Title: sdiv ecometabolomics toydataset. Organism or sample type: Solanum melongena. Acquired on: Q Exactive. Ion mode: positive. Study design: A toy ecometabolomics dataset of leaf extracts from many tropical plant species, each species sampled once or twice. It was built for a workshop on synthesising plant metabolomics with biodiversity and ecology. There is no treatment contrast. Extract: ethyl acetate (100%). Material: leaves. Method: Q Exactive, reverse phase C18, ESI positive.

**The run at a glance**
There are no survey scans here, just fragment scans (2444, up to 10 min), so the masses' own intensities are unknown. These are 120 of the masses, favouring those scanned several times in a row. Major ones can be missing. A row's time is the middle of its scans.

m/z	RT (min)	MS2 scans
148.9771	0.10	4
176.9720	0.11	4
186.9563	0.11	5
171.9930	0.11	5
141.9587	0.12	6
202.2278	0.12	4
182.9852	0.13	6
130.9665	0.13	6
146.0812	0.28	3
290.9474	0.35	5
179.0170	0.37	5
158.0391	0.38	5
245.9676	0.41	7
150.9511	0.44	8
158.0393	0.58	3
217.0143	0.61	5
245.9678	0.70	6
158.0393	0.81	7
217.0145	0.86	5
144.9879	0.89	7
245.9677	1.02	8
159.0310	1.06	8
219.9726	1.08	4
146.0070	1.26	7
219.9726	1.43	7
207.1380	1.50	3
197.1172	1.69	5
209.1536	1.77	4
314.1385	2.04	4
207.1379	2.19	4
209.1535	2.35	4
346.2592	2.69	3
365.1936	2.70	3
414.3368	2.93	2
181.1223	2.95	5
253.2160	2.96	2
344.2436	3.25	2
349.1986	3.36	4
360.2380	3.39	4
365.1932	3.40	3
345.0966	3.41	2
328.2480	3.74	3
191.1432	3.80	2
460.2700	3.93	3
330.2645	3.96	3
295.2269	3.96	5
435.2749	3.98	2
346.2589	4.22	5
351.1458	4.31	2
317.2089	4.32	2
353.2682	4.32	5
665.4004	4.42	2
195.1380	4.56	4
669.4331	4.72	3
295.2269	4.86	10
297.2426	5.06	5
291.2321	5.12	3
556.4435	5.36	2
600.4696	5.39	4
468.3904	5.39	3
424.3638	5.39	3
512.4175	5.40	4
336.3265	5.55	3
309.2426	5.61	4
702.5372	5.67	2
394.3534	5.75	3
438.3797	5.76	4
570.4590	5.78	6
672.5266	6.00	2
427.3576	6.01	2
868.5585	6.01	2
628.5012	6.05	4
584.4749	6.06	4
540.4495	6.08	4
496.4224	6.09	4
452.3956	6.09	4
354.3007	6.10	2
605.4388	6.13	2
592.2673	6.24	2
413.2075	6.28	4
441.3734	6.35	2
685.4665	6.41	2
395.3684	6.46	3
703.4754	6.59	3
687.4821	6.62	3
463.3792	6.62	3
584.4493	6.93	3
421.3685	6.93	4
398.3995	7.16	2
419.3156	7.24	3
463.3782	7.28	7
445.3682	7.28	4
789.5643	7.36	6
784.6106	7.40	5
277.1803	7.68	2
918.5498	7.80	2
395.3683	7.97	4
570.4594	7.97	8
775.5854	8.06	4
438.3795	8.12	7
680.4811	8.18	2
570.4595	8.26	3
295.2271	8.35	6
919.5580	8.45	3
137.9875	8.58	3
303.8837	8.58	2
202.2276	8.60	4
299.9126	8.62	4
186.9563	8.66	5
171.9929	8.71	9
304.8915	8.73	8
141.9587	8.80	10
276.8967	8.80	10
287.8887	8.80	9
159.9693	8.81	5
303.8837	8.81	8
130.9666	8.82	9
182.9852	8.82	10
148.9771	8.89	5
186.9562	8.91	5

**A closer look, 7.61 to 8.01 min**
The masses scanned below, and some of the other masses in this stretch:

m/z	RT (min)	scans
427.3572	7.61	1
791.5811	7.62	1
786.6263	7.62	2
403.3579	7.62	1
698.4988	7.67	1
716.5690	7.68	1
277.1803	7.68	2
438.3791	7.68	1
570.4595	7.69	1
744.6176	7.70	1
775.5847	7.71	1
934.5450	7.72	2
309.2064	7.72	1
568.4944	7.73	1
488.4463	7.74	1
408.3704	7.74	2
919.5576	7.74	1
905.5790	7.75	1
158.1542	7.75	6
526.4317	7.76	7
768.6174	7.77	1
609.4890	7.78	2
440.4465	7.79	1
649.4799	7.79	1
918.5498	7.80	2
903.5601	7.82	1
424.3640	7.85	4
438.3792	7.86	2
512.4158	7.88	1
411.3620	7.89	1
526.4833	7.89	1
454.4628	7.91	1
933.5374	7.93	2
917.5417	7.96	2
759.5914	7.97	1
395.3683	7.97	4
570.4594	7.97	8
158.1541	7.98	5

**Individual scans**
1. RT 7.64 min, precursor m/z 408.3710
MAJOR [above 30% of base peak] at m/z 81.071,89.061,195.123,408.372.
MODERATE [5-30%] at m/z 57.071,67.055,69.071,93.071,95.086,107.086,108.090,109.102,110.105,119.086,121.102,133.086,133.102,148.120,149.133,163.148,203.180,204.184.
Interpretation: The ion is C30H47+. What was isolated is the M+1 isotope of that ion. (p = 0.94)

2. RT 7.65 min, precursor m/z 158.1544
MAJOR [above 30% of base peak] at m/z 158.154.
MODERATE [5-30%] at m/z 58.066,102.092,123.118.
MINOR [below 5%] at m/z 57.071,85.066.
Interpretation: [M+H]+ of C9H19NO, probably 2,2,6,6-Tetramethyl-4-piperidinol, CC1(C)CC(O)CC(C)(C)N1. (p = 0.77).
Peak formulas, by exact mass:
- 57.071 C4H9+
- 58.066 C3H8N+
- 85.066 C5H9O+
- 102.092 C5H12NO+
- 123.118 C9H15+
- 158.154 precursor
Structure candidates for C9H19NO [M+H]+, most likely first:
- 2,2,6,6-Tetramethyl-4-piperidinol, CC1(C)CC(O)CC(C)(C)N1: 0.77
- other: 0.23

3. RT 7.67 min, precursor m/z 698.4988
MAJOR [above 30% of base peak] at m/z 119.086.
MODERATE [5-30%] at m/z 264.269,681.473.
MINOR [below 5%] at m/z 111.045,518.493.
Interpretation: Ion formula probably C42H68NO7+. (p = 0.72).
Peak formulas, by exact mass:
- 119.086 C9H11+
- 264.269 C18H34N+
- 518.493 C34H64NO2+
- 681.473 C42H65O7+

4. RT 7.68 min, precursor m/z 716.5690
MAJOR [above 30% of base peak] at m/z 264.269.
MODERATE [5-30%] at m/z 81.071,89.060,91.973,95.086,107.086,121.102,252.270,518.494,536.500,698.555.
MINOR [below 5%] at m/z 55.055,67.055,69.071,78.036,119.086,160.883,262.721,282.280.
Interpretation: Level 3: C40H77NO9 | [M+H]+ | HexCer 34:1;O3 or isomer.
Peak formulas, by exact mass:
- 252.270 C17H34N+
- 264.269 C18H34N+
- 282.280 C18H36NO+

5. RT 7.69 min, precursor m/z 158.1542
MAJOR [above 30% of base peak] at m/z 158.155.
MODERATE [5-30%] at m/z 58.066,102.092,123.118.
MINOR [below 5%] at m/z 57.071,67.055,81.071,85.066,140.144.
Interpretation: [M+H]+ of C9H19NO, probably 2,2,6,6-Tetramethyl-4-piperidinol, CC1(C)CC(O)CC(C)(C)N1. (p = 0.77).
Peak formulas, by exact mass:
- 57.071 C4H9+
- 58.066 C3H8N+
- 81.071 C6H9+
- 85.066 C5H9O+
- 102.092 C5H12NO+
- 123.118 C9H15+
- 158.155 precursor
Structure candidates for C9H19NO [M+H]+, most likely first:
- 2,2,6,6-Tetramethyl-4-piperidinol, CC1(C)CC(O)CC(C)(C)N1: 0.77
- other: 0.23

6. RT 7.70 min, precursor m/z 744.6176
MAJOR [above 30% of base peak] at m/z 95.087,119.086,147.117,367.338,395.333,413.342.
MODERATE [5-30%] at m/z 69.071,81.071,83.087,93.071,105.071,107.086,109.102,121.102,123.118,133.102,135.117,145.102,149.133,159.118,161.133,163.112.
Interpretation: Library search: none. No formula scored well. Low-mass fragments fit 163.112 C11H15O+, 161.133 C12H17+, 159.118 C12H15+, 149.133 C11H17+, 147.117 C11H15+, 145.102 C11H13+, 135.117 C10H15+, 133.102 C10H13+, 123.118 C9H15+, 121.102 C9H13+, 119.086 C9H11+, 109.102 C8H13+, 107.086 C8H11+, 105.071 C8H9+, 95.087 C7H11+, 93.071 C7H9+, 83.087 C6H11+.

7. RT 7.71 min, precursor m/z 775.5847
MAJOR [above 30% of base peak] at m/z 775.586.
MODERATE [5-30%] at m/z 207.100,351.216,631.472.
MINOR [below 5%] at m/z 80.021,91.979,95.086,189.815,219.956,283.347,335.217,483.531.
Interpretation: Ion formula probably C48H80NaO6+. (p = 0.69).
Peak formulas, by exact mass:
- 95.086 C7H11+
- 207.100 C10H16NaO3+
- 351.216 C18H32NaO5+
- 631.472 C40H64NaO4+
- 775.586 precursor

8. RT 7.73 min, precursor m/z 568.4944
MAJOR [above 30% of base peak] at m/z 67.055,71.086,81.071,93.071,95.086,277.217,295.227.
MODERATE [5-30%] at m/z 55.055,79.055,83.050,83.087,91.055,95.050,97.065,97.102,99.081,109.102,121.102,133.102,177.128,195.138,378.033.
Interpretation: Likely formula C34H62O5 ([M+NH4]+, ion C34H66NO5+). (p = 0.76).
Peak formulas, by exact mass:
- 55.055 C4H7+
- 67.055 C5H7+
- 71.086 C5H11+
- 79.055 C6H7+
- 81.071 C6H9+
- 83.050 C5H7O+
- 83.087 C6H11+
- 91.055 C7H7+
- 93.071 C7H9+
- 95.050 C6H7O+
- 95.086 C7H11+
- 97.065 C6H9O+
- 97.102 C7H13+
- 99.081 C6H11O+
- 109.102 C8H13+
- 121.102 C9H13+
- 133.102 C10H13+
- 177.128 C12H17O+
- 195.138 C12H19O2+
- 277.217 C18H29O2+
- 295.227 C18H31O3+

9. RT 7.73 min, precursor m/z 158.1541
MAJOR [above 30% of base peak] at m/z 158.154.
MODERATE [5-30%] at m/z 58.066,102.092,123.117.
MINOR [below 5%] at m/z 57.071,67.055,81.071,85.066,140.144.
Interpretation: [M+H]+ of C9H19NO, probably 2,2,6,6-Tetramethyl-4-piperidinol, CC1(C)CC(O)CC(C)(C)N1. (p = 0.77).
Peak formulas, by exact mass:
- 57.071 C4H9+
- 58.066 C3H8N+
- 81.071 C6H9+
- 85.066 C5H9O+
- 102.092 C5H12NO+
- 123.117 C9H15+
- 158.154 precursor
Structure candidates for C9H19NO [M+H]+, most likely first:
- 2,2,6,6-Tetramethyl-4-piperidinol, CC1(C)CC(O)CC(C)(C)N1: 0.77
- other: 0.23

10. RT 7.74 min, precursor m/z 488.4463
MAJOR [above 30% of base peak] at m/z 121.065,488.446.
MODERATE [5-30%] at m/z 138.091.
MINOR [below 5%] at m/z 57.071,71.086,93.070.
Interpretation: C32H57NO2, seen as [M+H]+. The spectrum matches N-Tetracosanoyltyramine, CCCCCCCCCCCCCCCCCCCCCCCC(=O)NCCc1ccc(O)cc1 (MSI level 2). The spectrum does not place double bonds or branches.
Peak formulas, by exact mass:
- 57.071 C4H9+
- 71.086 C5H11+
- 93.070 C7H9+
- 121.065 C8H9O+
- 138.091 C8H12NO+
- 488.446 precursor

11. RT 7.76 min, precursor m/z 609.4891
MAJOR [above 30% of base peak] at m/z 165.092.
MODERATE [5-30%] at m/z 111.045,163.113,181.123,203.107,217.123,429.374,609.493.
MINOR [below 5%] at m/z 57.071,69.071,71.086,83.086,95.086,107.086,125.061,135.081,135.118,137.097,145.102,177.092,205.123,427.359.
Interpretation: Ion formula probably C40H65O4+. This scan alone may not settle the call. (p = 0.76).
Peak formulas, by exact mass:
- 111.045 C6H7O2+
- 125.061 C7H9O2+
- 135.118 C10H15+
- 163.113 C11H15O+
- 165.092 C10H13O2+
- 181.123 C11H17O2+
- 203.107 C13H15O2+
- 217.123 C14H17O2+
- 429.374 C29H49O2+
- 609.493 precursor

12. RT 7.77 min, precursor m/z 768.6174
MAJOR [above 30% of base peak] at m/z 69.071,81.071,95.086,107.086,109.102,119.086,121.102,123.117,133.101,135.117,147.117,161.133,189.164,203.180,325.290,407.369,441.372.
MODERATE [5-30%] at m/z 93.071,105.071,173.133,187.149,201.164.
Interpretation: Likely formula C48H78O6 ([M+NH4]+, ion C48H82NO6+). (p = 0.85).
Peak formulas, by exact mass:
- 69.071 C5H9+
- 81.071 C6H9+
- 93.071 C7H9+
- 95.086 C7H11+
- 105.071 C8H9+
- 107.086 C8H11+
- 109.102 C8H13+
- 119.086 C9H11+
- 121.102 C9H13+
- 123.117 C9H15+
- 133.101 C10H13+
- 135.117 C10H15+
- 147.117 C11H15+
- 161.133 C12H17+
- 173.133 C13H17+
- 187.149 C14H19+
- 189.164 C14H21+
- 201.164 C15H21+
- 203.180 C15H23+
- 325.290 C24H37+
- 407.369 C30H47+
- 441.372 C30H49O2+

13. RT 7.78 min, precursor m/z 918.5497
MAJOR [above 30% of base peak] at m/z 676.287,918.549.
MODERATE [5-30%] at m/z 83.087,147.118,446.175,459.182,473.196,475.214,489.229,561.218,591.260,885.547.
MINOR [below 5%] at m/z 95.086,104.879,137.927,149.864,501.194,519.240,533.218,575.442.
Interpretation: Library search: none. No formula scored well. Low-mass fragments fit 147.118 C11H15+, 95.086 C7H11+.

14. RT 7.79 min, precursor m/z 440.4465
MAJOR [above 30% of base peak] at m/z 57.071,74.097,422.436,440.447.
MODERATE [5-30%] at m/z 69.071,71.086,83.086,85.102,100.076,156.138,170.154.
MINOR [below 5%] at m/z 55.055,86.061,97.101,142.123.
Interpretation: Likely formula C28H57NO2 ([M+H]+, ion C28H58NO2+). (p = 0.98).
Peak formulas, by exact mass:
- 57.071 C4H9+
- 69.071 C5H9+
- 71.086 C5H11+
- 74.097 C4H12N+
- 83.086 C6H11+
- 85.102 C6H13+
- 97.101 C7H13+
- 100.076 C5H10NO+
- 156.138 C9H18NO+
- 170.154 C10H20NO+
- 422.436 C28H56NO+
- 440.447 precursor

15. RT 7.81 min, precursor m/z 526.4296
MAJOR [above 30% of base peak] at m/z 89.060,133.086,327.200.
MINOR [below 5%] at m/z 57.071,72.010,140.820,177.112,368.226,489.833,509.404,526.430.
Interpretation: Likely formula C27H56O8 ([M+NH4]+, ion C27H60NO8+). This scan alone may not settle the call. (p = 0.81)

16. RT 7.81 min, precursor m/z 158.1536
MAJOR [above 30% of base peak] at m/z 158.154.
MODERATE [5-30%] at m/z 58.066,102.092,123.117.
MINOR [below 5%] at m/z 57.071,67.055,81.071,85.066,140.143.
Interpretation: Tentatively 2,2,6,6-Tetramethyl-4-piperidinol, CC1(C)CC(O)CC(C)(C)N1 (C9H19NO, [M+H]+). (p = 0.63).
Peak formulas, by exact mass:
- 57.071 C4H9+
- 58.066 C3H8N+
- 81.071 C6H9+
- 85.066 C5H9O+
- 102.092 C5H12NO+
- 123.117 C9H15+
- 158.154 precursor
Structure candidates for C9H19NO [M+H]+, most likely first:
- 2,2,6,6-Tetramethyl-4-piperidinol, CC1(C)CC(O)CC(C)(C)N1: 0.63
- 2,2,5,6-tetramethylpiperidin-4-ol, CC1NC(C)(C)CC(O)C1C: 0.03
- other: 0.34

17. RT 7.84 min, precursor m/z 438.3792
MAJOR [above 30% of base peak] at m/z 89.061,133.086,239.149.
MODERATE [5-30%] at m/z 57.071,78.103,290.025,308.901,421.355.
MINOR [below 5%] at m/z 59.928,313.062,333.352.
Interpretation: Likely formula C23H48O6 ([M+NH4]+, ion C23H52NO6+). (p = 0.88).
Peak formulas, by exact mass:
- 57.071 C4H9+
- 239.149 C10H23O6+
- 421.355 C23H49O6+
Structure candidates for C23H48O6 [M+NH4]+, most likely first:
- 2-[2-[2-[2-(2-tridecoxyethoxy)ethoxy]ethoxy]ethoxy]ethanol, CCCCCCCCCCCCCOCCOCCOCCOCCOCCO: 0.13
- CCCCCCCCCCCC(C)OCCOCCOCCOCCOCCO (in silico): 0.08
- CCCCCCCC(CCCCC)OCCOCCOCCOCCOCCO: 0.03
- other: 0.76

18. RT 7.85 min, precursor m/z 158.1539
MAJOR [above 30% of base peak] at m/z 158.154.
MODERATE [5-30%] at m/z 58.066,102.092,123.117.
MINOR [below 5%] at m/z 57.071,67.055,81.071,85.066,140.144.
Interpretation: [M+H]+ of C9H19NO, probably 2,2,6,6-Tetramethyl-4-piperidinol, CC1(C)CC(O)CC(C)(C)N1. (p = 0.77).
Peak formulas, by exact mass:
- 57.071 C4H9+
- 58.066 C3H8N+
- 81.071 C6H9+
- 85.066 C5H9O+
- 102.092 C5H12NO+
- 123.117 C9H15+
- 158.154 precursor
Structure candidates for C9H19NO [M+H]+, most likely first:
- 2,2,6,6-Tetramethyl-4-piperidinol, CC1(C)CC(O)CC(C)(C)N1: 0.77
- other: 0.23

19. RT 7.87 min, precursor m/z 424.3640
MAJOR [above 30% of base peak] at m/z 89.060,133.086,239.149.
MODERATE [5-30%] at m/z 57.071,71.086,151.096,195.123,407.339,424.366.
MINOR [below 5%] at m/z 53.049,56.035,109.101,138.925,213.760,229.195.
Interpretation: Likely Laureth-5, CCCCCCCCCCCCOCCOCCOCCOCCOCCO or a close isomer (C22H46O6, [M+NH4]+). (p = 0.76).
Peak formulas, by exact mass:
- 57.071 C4H9+
- 71.086 C5H11+
- 151.096 C6H15O4+
- 195.123 C8H19O5+
- 239.149 C10H23O6+
- 407.339 C22H47O6+
- 424.366 precursor
Structure candidates for C22H46O6 [M+NH4]+, most likely first:
- Laureth-5, CCCCCCCCCCCCOCCOCCOCCOCCOCCO: 0.28
- CCCCCCCCCCC(C)OCCOCCOCCOCCOCCO: 0.17
- CCCCCCCCCC(CC)OCCOCCOCCOCCOCCO: 0.09
- CCCCCCCC(CCCC)OCCOCCOCCOCCOCCO: 0.04
- other: 0.42

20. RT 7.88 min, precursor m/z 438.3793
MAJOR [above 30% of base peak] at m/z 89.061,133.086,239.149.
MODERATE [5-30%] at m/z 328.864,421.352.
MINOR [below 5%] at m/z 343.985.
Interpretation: Likely formula C23H48O6 ([M+NH4]+, ion C23H52NO6+). (p = 0.88).
Peak formulas, by exact mass:
- 239.149 C10H23O6+
Structure candidates for C23H48O6 [M+NH4]+, most likely first:
- 2-[2-[2-[2-(2-tridecoxyethoxy)ethoxy]ethoxy]ethoxy]ethanol, CCCCCCCCCCCCCOCCOCCOCCOCCOCCO: 0.13
- CCCCCCCCCCCC(C)OCCOCCOCCOCCOCCO (in silico): 0.08
- CCCCCCCC(CCCCC)OCCOCCOCCOCCOCCO: 0.03
- other: 0.76

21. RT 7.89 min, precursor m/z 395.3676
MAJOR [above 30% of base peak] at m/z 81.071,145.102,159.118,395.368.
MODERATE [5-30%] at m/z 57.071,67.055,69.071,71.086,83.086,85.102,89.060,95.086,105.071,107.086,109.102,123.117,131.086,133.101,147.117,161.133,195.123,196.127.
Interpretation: Likely formula C29H50O2 ([M+H-2H2O]+, ion C29H47+). (p = 0.83).
Peak formulas, by exact mass:
- 57.071 C4H9+
- 67.055 C5H7+
- 69.071 C5H9+
- 71.086 C5H11+
- 81.071 C6H9+
- 83.086 C6H11+
- 85.102 C6H13+
- 95.086 C7H11+
- 105.071 C8H9+
- 107.086 C8H11+
- 109.102 C8H13+
- 123.117 C9H15+
- 131.086 C10H11+
- 133.101 C10H13+
- 145.102 C11H13+
- 147.117 C11H15+
- 159.118 C12H15+
- 161.133 C12H17+
- 395.368 precursor

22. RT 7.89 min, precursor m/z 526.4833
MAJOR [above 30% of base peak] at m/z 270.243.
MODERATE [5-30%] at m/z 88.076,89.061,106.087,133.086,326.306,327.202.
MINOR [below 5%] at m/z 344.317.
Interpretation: The ion is C32H64NO4+. (p = 0.97). Likely class: Fatty Acyls.
Peak formulas, by exact mass:
- 88.076 C4H10NO+
- 106.087 C4H12NO2+
- 270.243 C16H32NO2+
- 326.306 C20H40NO2+

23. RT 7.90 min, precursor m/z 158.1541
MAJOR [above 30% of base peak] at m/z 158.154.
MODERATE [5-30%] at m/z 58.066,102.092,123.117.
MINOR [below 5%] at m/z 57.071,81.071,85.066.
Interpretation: [M+H]+ of C9H19NO, probably 2,2,6,6-Tetramethyl-4-piperidinol, CC1(C)CC(O)CC(C)(C)N1. (p = 0.77).
Peak formulas, by exact mass:
- 57.071 C4H9+
- 58.066 C3H8N+
- 85.066 C5H9O+
- 102.092 C5H12NO+
- 123.117 C9H15+
- 158.154 precursor
Structure candidates for C9H19NO [M+H]+, most likely first:
- 2,2,6,6-Tetramethyl-4-piperidinol, CC1(C)CC(O)CC(C)(C)N1: 0.77
- other: 0.23

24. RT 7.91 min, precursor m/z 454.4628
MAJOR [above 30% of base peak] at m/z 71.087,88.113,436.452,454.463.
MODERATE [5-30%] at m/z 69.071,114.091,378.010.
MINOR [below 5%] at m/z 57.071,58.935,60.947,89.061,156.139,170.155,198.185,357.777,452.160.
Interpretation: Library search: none. No formula scored well. Neutral losses: H2O to 436.452. Low-mass fragments fit 88.113 C5H14N+, 69.071 C5H9+.

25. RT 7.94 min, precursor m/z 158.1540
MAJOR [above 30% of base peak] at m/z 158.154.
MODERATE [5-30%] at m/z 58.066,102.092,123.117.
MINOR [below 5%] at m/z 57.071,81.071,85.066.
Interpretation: [M+H]+ of C9H19NO, probably 2,2,6,6-Tetramethyl-4-piperidinol, CC1(C)CC(O)CC(C)(C)N1. (p = 0.77).
Peak formulas, by exact mass:
- 57.071 C4H9+
- 58.066 C3H8N+
- 81.071 C6H9+
- 85.066 C5H9O+
- 102.092 C5H12NO+
- 123.117 C9H15+
- 158.154 precursor
Structure candidates for C9H19NO [M+H]+, most likely first:
- 2,2,6,6-Tetramethyl-4-piperidinol, CC1(C)CC(O)CC(C)(C)N1: 0.77
- other: 0.23

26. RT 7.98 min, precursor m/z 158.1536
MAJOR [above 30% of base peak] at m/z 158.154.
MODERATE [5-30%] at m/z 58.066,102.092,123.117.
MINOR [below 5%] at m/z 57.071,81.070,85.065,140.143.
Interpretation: [M+H]+ of C9H19NO, probably 2,2,6,6-Tetramethyl-4-piperidinol, CC1(C)CC(O)CC(C)(C)N1. (p = 0.77).
Peak formulas, by exact mass:
- 57.071 C4H9+
- 58.066 C3H8N+
- 81.070 C6H9+
- 85.065 C5H9O+
- 102.092 C5H12NO+
- 123.117 C9H15+
- 158.154 precursor
Structure candidates for C9H19NO [M+H]+, most likely first:
- 2,2,6,6-Tetramethyl-4-piperidinol, CC1(C)CC(O)CC(C)(C)N1: 0.77
- other: 0.23

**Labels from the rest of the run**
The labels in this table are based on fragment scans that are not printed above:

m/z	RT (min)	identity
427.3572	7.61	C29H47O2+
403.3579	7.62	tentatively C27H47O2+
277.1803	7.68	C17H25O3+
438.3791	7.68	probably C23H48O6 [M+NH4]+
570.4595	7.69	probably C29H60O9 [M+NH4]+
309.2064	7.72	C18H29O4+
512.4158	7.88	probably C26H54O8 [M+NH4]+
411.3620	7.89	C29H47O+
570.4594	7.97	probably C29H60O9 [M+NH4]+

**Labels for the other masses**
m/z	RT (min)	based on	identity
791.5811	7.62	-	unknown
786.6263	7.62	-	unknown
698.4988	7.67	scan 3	tentatively C42H68NO7+
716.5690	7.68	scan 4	tentatively HexCer 34:1;O3 or an isomer, C40H77NO9 [M+H]+
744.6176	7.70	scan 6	unknown
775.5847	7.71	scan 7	tentatively C48H80NaO6+
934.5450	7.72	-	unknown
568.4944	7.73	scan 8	probably C34H62O5 [M+NH4]+
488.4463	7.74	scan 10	putatively N-Tetracosanoyltyramine or an isomer, C32H57NO2 [M+H]+
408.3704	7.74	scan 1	perhaps an isotope peak of C30H47+
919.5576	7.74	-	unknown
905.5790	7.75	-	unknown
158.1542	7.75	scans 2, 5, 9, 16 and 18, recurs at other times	likely 2,2,6,6-Tetramethyl-4-piperidinol, C9H19NO [M+H]+, usually a lab contaminant (perhaps background, or a peak's tail)
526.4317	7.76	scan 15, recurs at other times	probably C27H56O8 [M+NH4]+ (perhaps background, or a peak's tail)
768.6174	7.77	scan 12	probably C48H78O6 [M+NH4]+
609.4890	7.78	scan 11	tentatively C40H65O4+
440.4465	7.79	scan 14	probably C28H57NO2 [M+H]+
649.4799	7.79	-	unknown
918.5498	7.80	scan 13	unknown
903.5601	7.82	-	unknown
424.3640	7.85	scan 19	likely Laureth-5 or an isomer, C22H46O6 [M+NH4]+, usually a lab contaminant
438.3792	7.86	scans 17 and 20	probably C23H48O6 [M+NH4]+
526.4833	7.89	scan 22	C32H64NO4+
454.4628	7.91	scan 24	unknown
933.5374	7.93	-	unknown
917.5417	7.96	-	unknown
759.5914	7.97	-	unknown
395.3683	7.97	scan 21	probably C29H50O2 [M+H-2H2O]+
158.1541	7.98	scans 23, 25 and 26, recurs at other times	likely 2,2,6,6-Tetramethyl-4-piperidinol, C9H19NO [M+H]+, usually a lab contaminant (perhaps background, or a peak's tail)